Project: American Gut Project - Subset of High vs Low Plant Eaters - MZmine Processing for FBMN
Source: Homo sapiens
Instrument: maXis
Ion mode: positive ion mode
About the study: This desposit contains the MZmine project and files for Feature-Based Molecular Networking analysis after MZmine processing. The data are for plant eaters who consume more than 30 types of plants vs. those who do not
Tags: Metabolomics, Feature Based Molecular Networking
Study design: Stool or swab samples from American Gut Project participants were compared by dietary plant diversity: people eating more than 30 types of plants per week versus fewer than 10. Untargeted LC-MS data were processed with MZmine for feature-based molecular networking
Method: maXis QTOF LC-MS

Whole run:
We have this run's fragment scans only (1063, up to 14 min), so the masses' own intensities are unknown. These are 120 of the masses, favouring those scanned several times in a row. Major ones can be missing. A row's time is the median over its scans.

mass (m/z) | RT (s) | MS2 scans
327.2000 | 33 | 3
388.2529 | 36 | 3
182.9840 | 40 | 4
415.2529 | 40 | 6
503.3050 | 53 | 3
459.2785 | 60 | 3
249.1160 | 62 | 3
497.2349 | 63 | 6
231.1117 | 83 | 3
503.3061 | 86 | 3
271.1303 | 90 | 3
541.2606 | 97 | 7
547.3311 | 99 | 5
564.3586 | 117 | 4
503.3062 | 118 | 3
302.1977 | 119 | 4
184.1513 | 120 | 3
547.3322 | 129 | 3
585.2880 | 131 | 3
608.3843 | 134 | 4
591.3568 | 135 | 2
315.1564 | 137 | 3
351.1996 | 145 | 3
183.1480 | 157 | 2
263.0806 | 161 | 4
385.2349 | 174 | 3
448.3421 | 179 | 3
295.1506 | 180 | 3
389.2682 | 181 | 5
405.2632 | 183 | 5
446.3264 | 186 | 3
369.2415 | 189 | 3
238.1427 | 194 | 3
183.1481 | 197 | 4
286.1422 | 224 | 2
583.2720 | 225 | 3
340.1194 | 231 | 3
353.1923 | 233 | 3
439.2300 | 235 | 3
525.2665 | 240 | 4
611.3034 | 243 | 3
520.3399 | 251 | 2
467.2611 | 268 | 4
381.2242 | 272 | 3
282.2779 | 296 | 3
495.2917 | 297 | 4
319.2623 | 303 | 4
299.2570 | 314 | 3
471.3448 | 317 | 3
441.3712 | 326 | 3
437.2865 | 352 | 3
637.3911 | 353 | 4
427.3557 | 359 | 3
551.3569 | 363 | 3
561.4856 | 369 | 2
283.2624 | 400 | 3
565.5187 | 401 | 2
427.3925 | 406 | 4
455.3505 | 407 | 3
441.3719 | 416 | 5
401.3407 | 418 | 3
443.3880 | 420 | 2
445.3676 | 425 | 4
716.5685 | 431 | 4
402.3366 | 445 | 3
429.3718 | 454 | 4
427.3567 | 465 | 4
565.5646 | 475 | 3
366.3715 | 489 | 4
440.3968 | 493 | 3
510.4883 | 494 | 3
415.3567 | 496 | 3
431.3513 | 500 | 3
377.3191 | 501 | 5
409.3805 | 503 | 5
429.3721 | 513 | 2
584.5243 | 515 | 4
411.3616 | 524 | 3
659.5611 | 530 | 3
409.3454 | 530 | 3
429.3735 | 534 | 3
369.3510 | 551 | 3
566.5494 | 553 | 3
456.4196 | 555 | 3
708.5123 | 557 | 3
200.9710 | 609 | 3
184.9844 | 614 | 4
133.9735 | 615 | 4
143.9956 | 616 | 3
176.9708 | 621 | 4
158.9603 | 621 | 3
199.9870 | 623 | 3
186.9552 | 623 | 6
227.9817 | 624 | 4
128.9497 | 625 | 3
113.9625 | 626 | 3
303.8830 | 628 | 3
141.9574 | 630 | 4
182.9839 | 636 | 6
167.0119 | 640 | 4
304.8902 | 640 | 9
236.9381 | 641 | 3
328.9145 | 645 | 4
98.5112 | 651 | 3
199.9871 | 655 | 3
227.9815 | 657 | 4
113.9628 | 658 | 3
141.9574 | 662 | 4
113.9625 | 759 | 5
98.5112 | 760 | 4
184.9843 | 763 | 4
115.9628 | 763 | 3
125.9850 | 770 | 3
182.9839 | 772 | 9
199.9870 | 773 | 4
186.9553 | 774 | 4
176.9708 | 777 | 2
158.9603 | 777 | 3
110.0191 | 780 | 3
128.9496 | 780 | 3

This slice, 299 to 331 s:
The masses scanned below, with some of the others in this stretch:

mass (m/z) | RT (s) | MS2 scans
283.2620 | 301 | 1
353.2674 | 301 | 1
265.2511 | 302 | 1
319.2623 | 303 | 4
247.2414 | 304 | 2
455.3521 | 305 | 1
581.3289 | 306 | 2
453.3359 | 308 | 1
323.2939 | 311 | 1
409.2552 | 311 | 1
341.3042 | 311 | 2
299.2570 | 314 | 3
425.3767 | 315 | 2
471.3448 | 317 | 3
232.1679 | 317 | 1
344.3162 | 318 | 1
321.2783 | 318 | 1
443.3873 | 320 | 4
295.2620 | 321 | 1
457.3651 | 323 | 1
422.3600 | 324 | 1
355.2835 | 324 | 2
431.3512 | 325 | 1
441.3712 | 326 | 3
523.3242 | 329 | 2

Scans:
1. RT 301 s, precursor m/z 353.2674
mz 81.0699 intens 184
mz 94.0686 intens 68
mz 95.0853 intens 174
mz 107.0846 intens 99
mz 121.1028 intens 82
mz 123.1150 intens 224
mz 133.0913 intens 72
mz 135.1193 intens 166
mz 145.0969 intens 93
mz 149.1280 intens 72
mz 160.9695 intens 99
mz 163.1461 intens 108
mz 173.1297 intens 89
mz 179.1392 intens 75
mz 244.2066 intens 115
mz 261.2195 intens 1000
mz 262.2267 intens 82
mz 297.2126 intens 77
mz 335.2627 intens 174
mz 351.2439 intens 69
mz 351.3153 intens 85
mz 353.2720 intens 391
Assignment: Tentatively the lipid MG 18:3 (C21H36O4, [M+H]+).
Peak formulas, by exact mass:
  81.0699 = C6H9+
  95.0853 = C7H11+
  107.0846 = C8H11+
  123.1150 = C9H15+
  163.1461 = C12H19+ (loss of C9H18O4)
  173.1297 = C13H17+
  261.2195 = C18H29O+ (loss of C3H8O3)

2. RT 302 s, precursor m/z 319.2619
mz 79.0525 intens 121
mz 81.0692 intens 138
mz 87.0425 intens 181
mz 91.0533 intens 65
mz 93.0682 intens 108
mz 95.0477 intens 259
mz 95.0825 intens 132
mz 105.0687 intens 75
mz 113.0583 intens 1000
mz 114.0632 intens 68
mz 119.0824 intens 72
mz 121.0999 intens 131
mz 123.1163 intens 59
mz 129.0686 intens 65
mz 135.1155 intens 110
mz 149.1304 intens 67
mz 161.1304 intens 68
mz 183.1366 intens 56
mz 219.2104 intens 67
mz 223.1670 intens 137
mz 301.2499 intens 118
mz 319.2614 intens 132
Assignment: Composition C21H35O2+; not identified further.
Peak formulas, by exact mass:
  79.0525 = C6H7+
  81.0692 = C6H9+
  87.0425 = C4H7O2+
  91.0533 = C7H7+
  93.0682 = C7H9+
  95.0477 = C6H7O+
  105.0687 = C8H9+
  113.0583 = C6H9O2+
  121.0999 = C9H13+ (loss of C12H22O2)
  123.1163 = C9H15+ (loss of C12H20O2)
  129.0686 = C10H9+
  135.1155 = C10H15+ (loss of C11H20O2)
  149.1304 = C11H17+ (loss of C10H18O2)
  161.1304 = C12H17+ (loss of C9H18O2)
  183.1366 = C11H19O2+ (loss of C10H16)
  219.2104 = C16H27+ (loss of C5H8O2)
  223.1670 = C14H23O2+ (loss of C7H12)
  301.2499 = C21H33O+ (loss of H2O)
  319.2614 = precursor

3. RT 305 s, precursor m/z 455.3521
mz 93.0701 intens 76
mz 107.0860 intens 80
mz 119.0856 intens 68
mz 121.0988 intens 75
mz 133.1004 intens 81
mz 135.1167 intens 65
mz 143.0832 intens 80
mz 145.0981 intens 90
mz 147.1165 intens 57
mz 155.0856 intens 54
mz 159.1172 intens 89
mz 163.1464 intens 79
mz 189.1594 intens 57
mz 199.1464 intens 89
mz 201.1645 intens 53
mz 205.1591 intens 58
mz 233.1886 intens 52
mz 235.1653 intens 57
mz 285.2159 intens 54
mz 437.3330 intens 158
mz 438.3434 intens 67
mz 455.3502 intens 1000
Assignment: Best ion formula, uncertain: C30H47O3+.

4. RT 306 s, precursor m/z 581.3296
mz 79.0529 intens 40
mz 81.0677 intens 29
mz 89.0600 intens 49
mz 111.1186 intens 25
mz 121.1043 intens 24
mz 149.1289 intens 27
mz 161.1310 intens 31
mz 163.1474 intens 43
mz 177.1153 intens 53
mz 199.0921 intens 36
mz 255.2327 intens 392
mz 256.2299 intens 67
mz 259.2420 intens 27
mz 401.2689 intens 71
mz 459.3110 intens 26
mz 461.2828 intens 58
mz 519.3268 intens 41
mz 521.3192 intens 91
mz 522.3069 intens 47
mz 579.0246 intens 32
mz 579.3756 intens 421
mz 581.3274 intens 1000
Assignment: By mass alone: 163.1474 C12H19+, 161.1310 C12H17+, 89.0600 C4H9O2+.

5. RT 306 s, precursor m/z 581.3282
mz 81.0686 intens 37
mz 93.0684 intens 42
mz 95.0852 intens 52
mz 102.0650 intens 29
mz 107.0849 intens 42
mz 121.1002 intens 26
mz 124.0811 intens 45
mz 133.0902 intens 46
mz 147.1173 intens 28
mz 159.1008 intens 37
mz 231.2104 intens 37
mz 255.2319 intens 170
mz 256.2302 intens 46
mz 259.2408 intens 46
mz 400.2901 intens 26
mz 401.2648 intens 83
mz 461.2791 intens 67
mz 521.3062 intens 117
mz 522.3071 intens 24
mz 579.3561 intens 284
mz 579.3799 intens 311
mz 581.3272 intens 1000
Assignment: Losses from the precursor: C2H4O2 to 521.3062, C6H12O6 to 401.2648. By mass alone: 121.1002 C9H13+, 107.0849 C8H11+, 95.0852 C7H11+.

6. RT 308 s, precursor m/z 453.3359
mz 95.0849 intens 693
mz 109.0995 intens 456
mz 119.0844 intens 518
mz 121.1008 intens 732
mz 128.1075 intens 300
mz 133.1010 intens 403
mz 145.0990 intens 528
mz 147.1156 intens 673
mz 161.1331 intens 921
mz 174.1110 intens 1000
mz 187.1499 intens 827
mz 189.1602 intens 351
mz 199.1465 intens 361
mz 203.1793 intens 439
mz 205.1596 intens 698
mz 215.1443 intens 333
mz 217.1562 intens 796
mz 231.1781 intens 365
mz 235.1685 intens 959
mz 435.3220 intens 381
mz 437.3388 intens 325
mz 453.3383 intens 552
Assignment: Losses from the precursor: H2O to 435.3220. By mass alone: 147.1156 C11H15+, 133.1010 C10H13+, 121.1008 C9H13+, 119.0844 C9H11+, 95.0849 C7H11+.

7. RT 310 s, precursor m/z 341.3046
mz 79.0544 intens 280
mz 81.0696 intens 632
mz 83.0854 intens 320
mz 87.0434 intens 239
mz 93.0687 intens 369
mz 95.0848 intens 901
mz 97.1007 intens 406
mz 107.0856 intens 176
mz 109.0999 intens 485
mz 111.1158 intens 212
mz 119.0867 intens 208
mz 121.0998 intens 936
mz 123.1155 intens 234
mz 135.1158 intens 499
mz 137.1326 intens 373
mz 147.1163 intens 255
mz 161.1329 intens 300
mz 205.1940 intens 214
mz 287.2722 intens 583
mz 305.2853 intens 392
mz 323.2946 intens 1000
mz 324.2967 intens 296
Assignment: C21H41O3+; most likely C21H40O3 as [M+H]+. No structure assigned.
Candidates for C21H40O3 [M+H]+, with the chance of each:
  henicosa-12,15-diene-1,2,4-triol, CCCCCC=CCC=CCCCCCCCC(O)CC(O)CO, p=27%
  henicosa-12,15-diene-1,2,3-triol, CCCCCC=CCC=CCCCCCCCCC(O)C(O)CO, p=5%
  none of these, p=68%
Peak formulas, by exact mass:
  79.0544 = C6H7+
  81.0696 = C6H9+
  83.0854 = C6H11+
  87.0434 = C4H7O2+
  93.0687 = C7H9+
  95.0848 = C7H11+
  97.1007 = C7H13+
  107.0856 = C8H11+
  109.0999 = C8H13+
  111.1158 = C8H15+
  121.0998 = C9H13+
  123.1155 = C9H15+
  135.1158 = C10H15+
  137.1326 = C10H17+
  147.1163 = C11H15+
  287.2722 = C21H35+ (loss of 3 H2O)
  323.2946 = C21H39O2+ (loss of H2O)

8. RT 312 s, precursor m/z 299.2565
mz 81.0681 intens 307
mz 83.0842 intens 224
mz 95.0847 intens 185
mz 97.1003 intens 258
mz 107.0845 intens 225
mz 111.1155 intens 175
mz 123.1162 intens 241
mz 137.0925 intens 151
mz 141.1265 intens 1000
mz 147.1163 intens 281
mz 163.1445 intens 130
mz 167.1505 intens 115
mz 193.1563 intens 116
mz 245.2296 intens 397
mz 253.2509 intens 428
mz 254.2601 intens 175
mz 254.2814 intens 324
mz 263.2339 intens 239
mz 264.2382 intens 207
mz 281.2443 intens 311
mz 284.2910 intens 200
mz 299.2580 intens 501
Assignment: Composition C18H35O3+; not identified further.
Peak formulas, by exact mass:
  81.0681 = C6H9+
  83.0842 = C6H11+
  95.0847 = C7H11+
  97.1003 = C7H13+
  107.0845 = C8H11+
  111.1155 = C8H15+ (loss of C10H20O3)
  123.1162 = C9H15+ (loss of C9H20O3)
  141.1265 = C9H17O+ (loss of C9H18O2)
  147.1163 = C11H15+
  253.2509 = C17H33O+ (loss of CH2O2)
  263.2339 = C18H31O+ (loss of 2 H2O)
  281.2443 = C18H33O2+ (loss of H2O)
  299.2580 = precursor

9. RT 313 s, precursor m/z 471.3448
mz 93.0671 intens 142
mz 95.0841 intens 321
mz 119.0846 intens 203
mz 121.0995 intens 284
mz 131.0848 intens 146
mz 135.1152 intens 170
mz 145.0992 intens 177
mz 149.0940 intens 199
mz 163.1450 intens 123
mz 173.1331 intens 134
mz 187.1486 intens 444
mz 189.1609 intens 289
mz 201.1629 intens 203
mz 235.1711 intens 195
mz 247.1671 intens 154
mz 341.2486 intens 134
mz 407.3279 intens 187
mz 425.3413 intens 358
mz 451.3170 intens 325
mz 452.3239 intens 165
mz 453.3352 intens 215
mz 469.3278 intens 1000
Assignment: C30H47O4+; most likely C30H46O4 as [M+H]+. No structure assigned.
Candidates for C30H46O4 [M+H]+, with the chance of each:
  enoxolone, CC1(C(=O)O)CCC2(C)CCC3(C)C(=CC(=O)C4C5(C)CCC(O)C(C)(C)C5CCC43C)C2C1, p=20%
  Lantic acid, CC1CCC2(C(=O)O)CCC3(C)C(=CCC4C56CCC(O)(OC5)C(C)(C)C6CCC43C)C2C1C, p=6%
  CC1CCC2(C(=O)O)CCC3(C)C(=CCC4C5(C)CC(O)C(O)C(C)(C)C5=CCC43C)C2C1C, p=6%
  Lantanolic acid, CC1(C)CCC2(C(=O)O)CCC3(C)C(=CCC4C56CCC(O)(OC5)C(C)(C)C6CCC43C)C2C1, p=4%
  Gypsogenin, CC1(C)CCC2(C(=O)O)CCC3(C)C(=CCC4C5(C)CCC(O)C(C)(C=O)C5CCC43C)C2C1, p=3%
  none of these, p=61%
Peak formulas, by exact mass:
  95.0841 = C7H11+
  119.0846 = C9H11+
  121.0995 = C9H13+
  131.0848 = C10H11+
  135.1152 = C10H15+
  145.0992 = C11H13+
  149.0940 = C10H13O+
  189.1609 = C14H21+
  201.1629 = C15H21+
  247.1671 = C16H23O2+
  407.3279 = C29H43O+ (loss of CH2O2 + H2O)
  425.3413 = C29H45O2+ (loss of CH2O2)
  453.3352 = C30H45O3+ (loss of H2O)

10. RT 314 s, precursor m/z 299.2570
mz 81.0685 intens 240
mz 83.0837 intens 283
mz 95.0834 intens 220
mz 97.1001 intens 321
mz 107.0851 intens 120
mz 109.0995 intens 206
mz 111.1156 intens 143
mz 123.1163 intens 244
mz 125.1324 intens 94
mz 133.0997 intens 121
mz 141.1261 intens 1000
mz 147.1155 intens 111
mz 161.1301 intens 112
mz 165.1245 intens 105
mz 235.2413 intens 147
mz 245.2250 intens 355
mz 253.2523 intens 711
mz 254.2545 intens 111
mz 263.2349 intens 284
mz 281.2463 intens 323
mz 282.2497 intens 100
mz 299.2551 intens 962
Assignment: Composition C18H35O3+; not identified further. Class: Fatty Acyls.
Peak formulas, by exact mass:
  81.0685 = C6H9+
  83.0837 = C6H11+
  95.0834 = C7H11+
  97.1001 = C7H13+
  107.0851 = C8H11+
  109.0995 = C8H13+ (loss of C10H22O3)
  111.1156 = C8H15+ (loss of C10H20O3)
  123.1163 = C9H15+ (loss of C9H20O3)
  125.1324 = C9H17+ (loss of C9H18O3)
  133.0997 = C10H13+
  141.1261 = C9H17O+ (loss of C9H18O2)
  147.1155 = C11H15+
  161.1301 = C12H17+
  235.2413 = C17H31+ (loss of CH2O2 + H2O)
  245.2250 = C18H29+ (loss of 3 H2O)
  253.2523 = C17H33O+ (loss of CH2O2)
  263.2349 = C18H31O+ (loss of 2 H2O)
  281.2463 = C18H33O2+ (loss of H2O)
  299.2551 = precursor

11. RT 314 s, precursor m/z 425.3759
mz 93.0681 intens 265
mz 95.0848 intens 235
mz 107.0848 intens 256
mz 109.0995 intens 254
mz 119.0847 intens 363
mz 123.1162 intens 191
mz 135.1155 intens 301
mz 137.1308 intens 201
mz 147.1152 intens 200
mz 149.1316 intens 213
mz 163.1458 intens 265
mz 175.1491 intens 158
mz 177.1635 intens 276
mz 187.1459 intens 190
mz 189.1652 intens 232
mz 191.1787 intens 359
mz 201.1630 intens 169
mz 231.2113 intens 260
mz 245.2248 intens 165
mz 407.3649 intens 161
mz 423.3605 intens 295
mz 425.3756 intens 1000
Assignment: Composition C30H49O+; not identified further.
Peak formulas, by exact mass:
  93.0681 = C7H9+
  95.0848 = C7H11+
  107.0848 = C8H11+
  109.0995 = C8H13+
  119.0847 = C9H11+
  123.1162 = C9H15+
  135.1155 = C10H15+
  137.1308 = C10H17+
  147.1152 = C11H15+
  149.1316 = C11H17+
  163.1458 = C12H19+
  177.1635 = C13H21+
  187.1459 = C14H19+
  191.1787 = C14H23+
  201.1630 = C15H21+
  245.2248 = C18H29+ (loss of C12H20O)
  407.3649 = C30H47+ (loss of H2O)
  425.3756 = precursor

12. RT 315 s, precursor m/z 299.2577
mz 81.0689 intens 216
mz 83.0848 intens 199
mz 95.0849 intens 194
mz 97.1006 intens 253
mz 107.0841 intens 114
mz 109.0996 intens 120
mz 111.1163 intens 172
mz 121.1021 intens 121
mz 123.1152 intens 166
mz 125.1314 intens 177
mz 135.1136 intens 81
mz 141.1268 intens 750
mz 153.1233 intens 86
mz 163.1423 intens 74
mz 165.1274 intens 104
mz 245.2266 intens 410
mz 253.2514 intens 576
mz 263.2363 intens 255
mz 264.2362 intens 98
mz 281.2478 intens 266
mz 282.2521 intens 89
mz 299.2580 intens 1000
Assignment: Composition C18H35O3+; not identified further.
Peak formulas, by exact mass:
  81.0689 = C6H9+
  83.0848 = C6H11+
  95.0849 = C7H11+
  97.1006 = C7H13+
  107.0841 = C8H11+
  109.0996 = C8H13+ (loss of C10H22O3)
  111.1163 = C8H15+ (loss of C10H20O3)
  123.1152 = C9H15+ (loss of C9H20O3)
  125.1314 = C9H17+ (loss of C9H18O3)
  141.1268 = C9H17O+ (loss of C9H18O2)
  245.2266 = C18H29+ (loss of 3 H2O)
  253.2514 = C17H33O+ (loss of CH2O2)
  263.2363 = C18H31O+ (loss of 2 H2O)
  281.2478 = C18H33O2+ (loss of H2O)
  299.2580 = precursor

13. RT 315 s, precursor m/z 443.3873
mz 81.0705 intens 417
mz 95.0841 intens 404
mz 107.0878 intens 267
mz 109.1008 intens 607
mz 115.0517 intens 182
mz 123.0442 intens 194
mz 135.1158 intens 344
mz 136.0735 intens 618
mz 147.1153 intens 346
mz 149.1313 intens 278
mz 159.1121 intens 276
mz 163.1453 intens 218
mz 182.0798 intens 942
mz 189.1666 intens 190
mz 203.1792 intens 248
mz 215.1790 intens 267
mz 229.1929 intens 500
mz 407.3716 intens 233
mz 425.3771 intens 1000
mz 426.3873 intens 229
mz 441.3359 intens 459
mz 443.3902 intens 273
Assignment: Composition C30H51O2+; not identified further.
Candidates for C30H52O3 [M+H-H2O]+, with the chance of each:
  Protopanaxadiol, CC(C)=CCCC(C)(O)C1CCC2(C)C1C(O)CC1C3(C)CCC(O)C(C)(C)C3CCC12C, p=26%
  none of these, p=74%
Peak formulas, by exact mass:
  81.0705 = C6H9+
  95.0841 = C7H11+
  109.1008 = C8H13+
  123.0442 = C7H7O2+
  135.1158 = C10H15+
  147.1153 = C11H15+
  149.1313 = C11H17+
  203.1792 = C15H23+
  215.1790 = C16H23+
  229.1929 = C17H25+
  425.3771 = C30H49O+ (loss of H2O)
  443.3902 = precursor

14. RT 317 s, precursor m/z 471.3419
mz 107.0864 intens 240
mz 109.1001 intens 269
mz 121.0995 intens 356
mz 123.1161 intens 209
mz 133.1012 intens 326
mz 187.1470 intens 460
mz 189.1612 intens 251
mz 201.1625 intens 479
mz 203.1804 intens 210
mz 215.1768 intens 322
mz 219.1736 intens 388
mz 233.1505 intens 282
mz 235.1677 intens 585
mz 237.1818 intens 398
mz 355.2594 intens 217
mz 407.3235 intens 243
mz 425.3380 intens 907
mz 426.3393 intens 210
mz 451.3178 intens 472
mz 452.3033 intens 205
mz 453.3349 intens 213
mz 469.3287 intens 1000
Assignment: Composition C30H47O4+; not identified further. This scan alone may not settle the call.
Peak formulas, by exact mass:
  109.1001 = C8H13+
  121.0995 = C9H13+
  123.1161 = C9H15+
  133.1012 = C10H13+
  187.1470 = C14H19+
  189.1612 = C14H21+
  201.1625 = C15H21+
  215.1768 = C16H23+
  219.1736 = C15H23O+
  233.1505 = C15H21O2+
  235.1677 = C15H23O2+
  237.1818 = C15H25O2+
  355.2594 = C24H35O2+ (loss of C6H12O2)
  425.3380 = C29H45O2+ (loss of CH2O2)
  453.3349 = C30H45O3+ (loss of H2O)

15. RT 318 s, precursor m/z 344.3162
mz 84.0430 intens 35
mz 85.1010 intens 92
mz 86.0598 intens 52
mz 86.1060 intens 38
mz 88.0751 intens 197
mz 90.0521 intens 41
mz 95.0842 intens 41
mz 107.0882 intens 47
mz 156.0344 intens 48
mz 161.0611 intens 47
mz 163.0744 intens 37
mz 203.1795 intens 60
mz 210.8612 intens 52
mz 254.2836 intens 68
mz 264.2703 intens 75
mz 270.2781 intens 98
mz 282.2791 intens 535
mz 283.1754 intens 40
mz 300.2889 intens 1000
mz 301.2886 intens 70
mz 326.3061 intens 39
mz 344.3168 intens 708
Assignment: Formula candidates: C20H42NO3+, score 0.92. If right, neutral C20H41NO3, [M+H]+. Assuming C20H42NO3+: fragments: 300.2889 C18H38NO2+, 282.2791 C18H36NO+, 270.2781 C17H36NO+, 254.2836 C17H36N+, 95.0842 C7H11+, 88.0751 C4H10NO+, 86.0598 C4H8NO+, 85.1010 C6H13+.

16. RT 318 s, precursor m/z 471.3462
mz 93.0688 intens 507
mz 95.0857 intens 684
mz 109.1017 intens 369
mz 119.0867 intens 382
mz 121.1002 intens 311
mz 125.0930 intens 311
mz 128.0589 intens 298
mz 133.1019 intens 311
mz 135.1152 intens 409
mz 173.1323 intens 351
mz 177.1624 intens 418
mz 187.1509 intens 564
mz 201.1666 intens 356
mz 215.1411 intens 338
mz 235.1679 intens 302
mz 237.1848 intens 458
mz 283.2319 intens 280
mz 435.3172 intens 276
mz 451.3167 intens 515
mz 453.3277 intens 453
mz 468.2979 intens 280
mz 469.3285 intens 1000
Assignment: Composition C30H47O4+; not identified further.

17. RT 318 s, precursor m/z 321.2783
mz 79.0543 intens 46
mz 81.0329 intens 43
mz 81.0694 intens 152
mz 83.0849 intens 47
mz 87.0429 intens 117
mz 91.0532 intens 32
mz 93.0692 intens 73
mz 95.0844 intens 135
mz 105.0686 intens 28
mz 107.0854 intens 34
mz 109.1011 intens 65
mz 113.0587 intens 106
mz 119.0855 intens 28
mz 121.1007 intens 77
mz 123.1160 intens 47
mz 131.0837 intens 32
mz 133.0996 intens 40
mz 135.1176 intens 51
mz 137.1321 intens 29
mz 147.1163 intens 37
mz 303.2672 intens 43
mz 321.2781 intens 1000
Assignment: Composition C21H37O2+; not identified further.
Peak formulas, by exact mass:
  79.0543 = C6H7+
  81.0329 = C5H5O+
  81.0694 = C6H9+
  83.0849 = C6H11+
  87.0429 = C4H7O2+
  91.0532 = C7H7+
  93.0692 = C7H9+
  95.0844 = C7H11+
  105.0686 = C8H9+
  107.0854 = C8H11+
  109.1011 = C8H13+
  113.0587 = C6H9O2+
  119.0855 = C9H11+
  121.1007 = C9H13+
  123.1160 = C9H15+ (loss of C12H22O2)
  131.0837 = C10H11+
  133.0996 = C10H13+ (loss of C11H24O2)
  137.1321 = C10H17+ (loss of C11H20O2)
  147.1163 = C11H15+ (loss of C10H22O2)
  303.2672 = C21H35O+ (loss of H2O)
  321.2781 = precursor

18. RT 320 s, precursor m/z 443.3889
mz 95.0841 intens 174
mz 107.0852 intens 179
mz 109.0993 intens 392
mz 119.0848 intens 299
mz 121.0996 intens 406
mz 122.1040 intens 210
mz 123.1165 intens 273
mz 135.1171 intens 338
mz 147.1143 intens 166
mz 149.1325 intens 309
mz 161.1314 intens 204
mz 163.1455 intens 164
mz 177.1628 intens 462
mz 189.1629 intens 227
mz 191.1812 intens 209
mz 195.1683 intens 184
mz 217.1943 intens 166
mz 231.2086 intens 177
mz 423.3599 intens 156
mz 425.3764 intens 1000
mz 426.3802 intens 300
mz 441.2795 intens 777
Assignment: C30H51O2+; most likely C30H50O2 as [M+H]+. No structure assigned.
Candidates for C30H50O2 [M+H]+, with the chance of each:
  Betulin, C=C(C)C1CCC2(CO)CCC3(C)C(CCC4C5(C)CCC(O)C(C)(C)C5CCC43C)C12, p=20%
  29-Hydroxyfriedelan-3-one, CC1C(=O)CCC2C1(C)CCC1C2(C)CCC2(C)C3CC(C)(CO)CCC3(C)CCC12C, p=7%
  Bryonolol, CC1(CO)CCC2(C)CCC3(C)C4=C(CCC3(C)C2C1)C1(C)CCC(O)C(C)(C)C1CC4, p=4%
  Allobetulin, CC1(C)CCC23CCC4(C)C(CCC5C6(C)CCC(O)C(C)(C)C6CCC54C)C2C1OC3, p=3%
  none of these, p=66%
Peak formulas, by exact mass:
  95.0841 = C7H11+
  107.0852 = C8H11+
  109.0993 = C8H13+
  119.0848 = C9H11+
  121.0996 = C9H13+
  123.1165 = C9H15+
  135.1171 = C10H15+
  149.1325 = C11H17+
  161.1314 = C12H17+
  163.1455 = C12H19+
  177.1628 = C13H21+
  189.1629 = C14H21+
  217.1943 = C16H25+
  231.2086 = C17H27+
  425.3764 = C30H49O+ (loss of H2O)

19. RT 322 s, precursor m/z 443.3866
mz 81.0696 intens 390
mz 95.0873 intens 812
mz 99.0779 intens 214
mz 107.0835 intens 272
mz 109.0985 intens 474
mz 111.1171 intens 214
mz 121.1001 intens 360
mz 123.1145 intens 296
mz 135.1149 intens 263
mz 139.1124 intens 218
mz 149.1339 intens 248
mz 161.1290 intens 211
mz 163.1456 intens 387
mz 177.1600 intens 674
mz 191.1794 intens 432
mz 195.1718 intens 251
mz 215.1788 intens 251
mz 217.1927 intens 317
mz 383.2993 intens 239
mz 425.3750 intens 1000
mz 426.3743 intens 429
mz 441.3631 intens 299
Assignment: Composition C30H51O2+; not identified further.

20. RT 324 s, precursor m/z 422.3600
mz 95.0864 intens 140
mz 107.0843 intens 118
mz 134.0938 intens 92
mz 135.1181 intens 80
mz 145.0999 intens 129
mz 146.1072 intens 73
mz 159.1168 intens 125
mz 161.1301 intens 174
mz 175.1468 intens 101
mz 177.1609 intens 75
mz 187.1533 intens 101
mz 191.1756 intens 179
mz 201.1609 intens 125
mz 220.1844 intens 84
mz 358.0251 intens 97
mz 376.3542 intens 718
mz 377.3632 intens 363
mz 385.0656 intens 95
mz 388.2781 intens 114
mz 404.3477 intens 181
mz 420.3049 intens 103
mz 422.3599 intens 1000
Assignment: Best ion formula, uncertain: C26H48NO3+.
Peak formulas, by exact mass:
  107.0843 = C8H11+
  145.0999 = C11H13+
  159.1168 = C12H15+
  161.1301 = C12H17+
  175.1468 = C13H19+
  177.1609 = C13H21+
  201.1609 = C15H21+
  376.3542 = C25H46NO+ (loss of CH2O2)
  404.3477 = C26H46NO2+ (loss of H2O)
  422.3599 = precursor

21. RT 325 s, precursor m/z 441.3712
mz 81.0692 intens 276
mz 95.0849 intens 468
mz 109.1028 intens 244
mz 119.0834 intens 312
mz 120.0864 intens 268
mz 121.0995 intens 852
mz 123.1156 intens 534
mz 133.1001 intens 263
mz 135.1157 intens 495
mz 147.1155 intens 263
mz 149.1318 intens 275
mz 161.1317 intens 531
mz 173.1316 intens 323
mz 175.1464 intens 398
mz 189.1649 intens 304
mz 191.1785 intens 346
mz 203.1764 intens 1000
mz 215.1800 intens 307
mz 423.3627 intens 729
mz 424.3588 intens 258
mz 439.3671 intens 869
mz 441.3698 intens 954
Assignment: Composition C30H49O2+; not identified further.
Peak formulas, by exact mass:
  81.0692 = C6H9+
  95.0849 = C7H11+
  119.0834 = C9H11+
  121.0995 = C9H13+
  123.1156 = C9H15+
  133.1001 = C10H13+
  135.1157 = C10H15+
  147.1155 = C11H15+
  149.1318 = C11H17+
  161.1317 = C12H17+
  173.1316 = C13H17+
  175.1464 = C13H19+
  191.1785 = C14H23+
  203.1764 = C15H23+

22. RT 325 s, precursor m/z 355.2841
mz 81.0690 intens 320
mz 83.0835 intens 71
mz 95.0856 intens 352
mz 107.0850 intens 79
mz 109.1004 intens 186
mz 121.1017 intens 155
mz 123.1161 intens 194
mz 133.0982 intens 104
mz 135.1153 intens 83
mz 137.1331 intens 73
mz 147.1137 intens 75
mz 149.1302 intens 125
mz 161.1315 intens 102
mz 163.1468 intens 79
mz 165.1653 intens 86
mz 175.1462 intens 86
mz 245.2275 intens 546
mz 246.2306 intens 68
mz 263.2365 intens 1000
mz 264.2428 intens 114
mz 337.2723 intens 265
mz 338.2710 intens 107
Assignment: C21H39O4+; most likely C21H38O4 as [M+H]+. No structure assigned.
Peak formulas, by exact mass:
  81.0690 = C6H9+
  83.0835 = C6H11+
  95.0856 = C7H11+
  107.0850 = C8H11+
  109.1004 = C8H13+
  123.1161 = C9H15+
  135.1153 = C10H15+
  149.1302 = C11H17+
  161.1315 = C12H17+
  163.1468 = C12H19+ (loss of C9H20O4)
  175.1462 = C13H19+
  263.2365 = C18H31O+ (loss of C3H8O3)
  337.2723 = C21H37O3+ (loss of H2O)

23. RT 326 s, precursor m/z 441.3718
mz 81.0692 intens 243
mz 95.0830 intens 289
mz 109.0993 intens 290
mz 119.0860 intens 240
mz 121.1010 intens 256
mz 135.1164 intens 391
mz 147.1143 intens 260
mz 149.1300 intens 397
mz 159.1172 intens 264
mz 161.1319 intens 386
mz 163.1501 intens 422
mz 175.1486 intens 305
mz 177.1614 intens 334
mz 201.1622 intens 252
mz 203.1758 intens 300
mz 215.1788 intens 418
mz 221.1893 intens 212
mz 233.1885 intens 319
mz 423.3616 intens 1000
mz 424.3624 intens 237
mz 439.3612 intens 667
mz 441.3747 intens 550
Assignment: Losses from the precursor: H2O to 423.3616. By mass alone: 161.1319 C12H17+, 135.1164 C10H15+, 121.1010 C9H13+, 81.0692 C6H9+.

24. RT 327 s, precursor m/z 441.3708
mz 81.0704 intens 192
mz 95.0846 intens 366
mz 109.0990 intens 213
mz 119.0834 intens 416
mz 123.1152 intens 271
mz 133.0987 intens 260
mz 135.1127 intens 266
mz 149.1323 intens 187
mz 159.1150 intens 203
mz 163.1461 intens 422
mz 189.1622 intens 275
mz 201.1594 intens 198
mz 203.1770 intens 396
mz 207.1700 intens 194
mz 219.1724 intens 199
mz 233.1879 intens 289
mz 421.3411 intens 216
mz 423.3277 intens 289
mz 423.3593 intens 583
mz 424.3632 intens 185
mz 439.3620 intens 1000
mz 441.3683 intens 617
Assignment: Composition C30H49O2+; not identified further.
Peak formulas, by exact mass:
  81.0704 = C6H9+
  95.0846 = C7H11+
  109.0990 = C8H13+
  119.0834 = C9H11+
  123.1152 = C9H15+
  149.1323 = C11H17+
  159.1150 = C12H15+
  163.1461 = C12H19+
  189.1622 = C14H21+
  203.1770 = C15H23+
  219.1724 = C15H23O+
  233.1879 = C16H25O+
  423.3593 = C30H47O+ (loss of H2O)

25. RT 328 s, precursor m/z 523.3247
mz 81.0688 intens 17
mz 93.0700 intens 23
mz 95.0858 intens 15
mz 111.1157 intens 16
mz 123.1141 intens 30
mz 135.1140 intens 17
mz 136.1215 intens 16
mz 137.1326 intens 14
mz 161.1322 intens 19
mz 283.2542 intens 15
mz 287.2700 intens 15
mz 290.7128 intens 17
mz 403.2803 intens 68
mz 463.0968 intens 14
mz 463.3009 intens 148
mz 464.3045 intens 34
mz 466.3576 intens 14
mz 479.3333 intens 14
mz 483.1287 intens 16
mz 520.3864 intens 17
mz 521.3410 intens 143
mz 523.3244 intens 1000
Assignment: Best ion formula, uncertain: C27H48NaO8+.
Candidates for C27H48O8 [M+Na]+, with the chance of each:
  2,3-diacetyloxypropyl 12-acetyloxyoctadecanoate, CCCCCCC(CCCCCCCCCCC(=O)OCC(COC(C)=O)OC(C)=O)OC(C)=O, p=43%
  none of these, p=57%
Peak formulas, by exact mass:
  81.0688 = C6H9+
  93.0700 = C7H9+
  95.0858 = C7H11+
  111.1157 = C8H15+
  137.1326 = C10H17+
  161.1322 = C12H17+
  479.3333 = C26H48NaO6+ (loss of CO2)
  523.3244 = precursor

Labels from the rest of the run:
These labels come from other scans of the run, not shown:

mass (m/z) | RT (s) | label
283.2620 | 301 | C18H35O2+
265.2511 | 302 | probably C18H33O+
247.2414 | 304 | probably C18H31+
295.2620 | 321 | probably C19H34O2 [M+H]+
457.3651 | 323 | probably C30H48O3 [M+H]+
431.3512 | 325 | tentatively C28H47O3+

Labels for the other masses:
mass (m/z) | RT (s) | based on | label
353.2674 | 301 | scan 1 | tentatively MG 18:3, C21H36O4 [M+H]+
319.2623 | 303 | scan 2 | C21H35O2+
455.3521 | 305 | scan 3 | tentatively C30H47O3+
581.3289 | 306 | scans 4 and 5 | not assigned
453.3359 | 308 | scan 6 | not assigned
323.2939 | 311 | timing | probably [M+H-H2O]+ of the molecule that gives 341.3042 (C21H40O3)
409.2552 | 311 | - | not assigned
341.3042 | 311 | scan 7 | probably C21H40O3 [M+H]+
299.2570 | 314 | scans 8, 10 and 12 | C18H35O3+
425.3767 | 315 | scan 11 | C30H49O+
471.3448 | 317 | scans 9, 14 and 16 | probably C30H46O4 [M+H]+
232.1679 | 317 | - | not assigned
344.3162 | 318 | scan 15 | not assigned
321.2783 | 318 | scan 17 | C21H37O2+
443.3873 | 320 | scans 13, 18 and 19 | probably C30H50O2 [M+H]+
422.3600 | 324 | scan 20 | tentatively C26H48NO3+
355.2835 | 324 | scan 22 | probably C21H38O4 [M+H]+
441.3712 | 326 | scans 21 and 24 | C30H49O2+
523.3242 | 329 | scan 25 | tentatively C27H48NaO8+

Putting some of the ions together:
- At 311 s, 2 masses probably come from one molecule, C21H40O3: 341.3042 [M+H]+ and 323.2939 [M+H-H2O]+.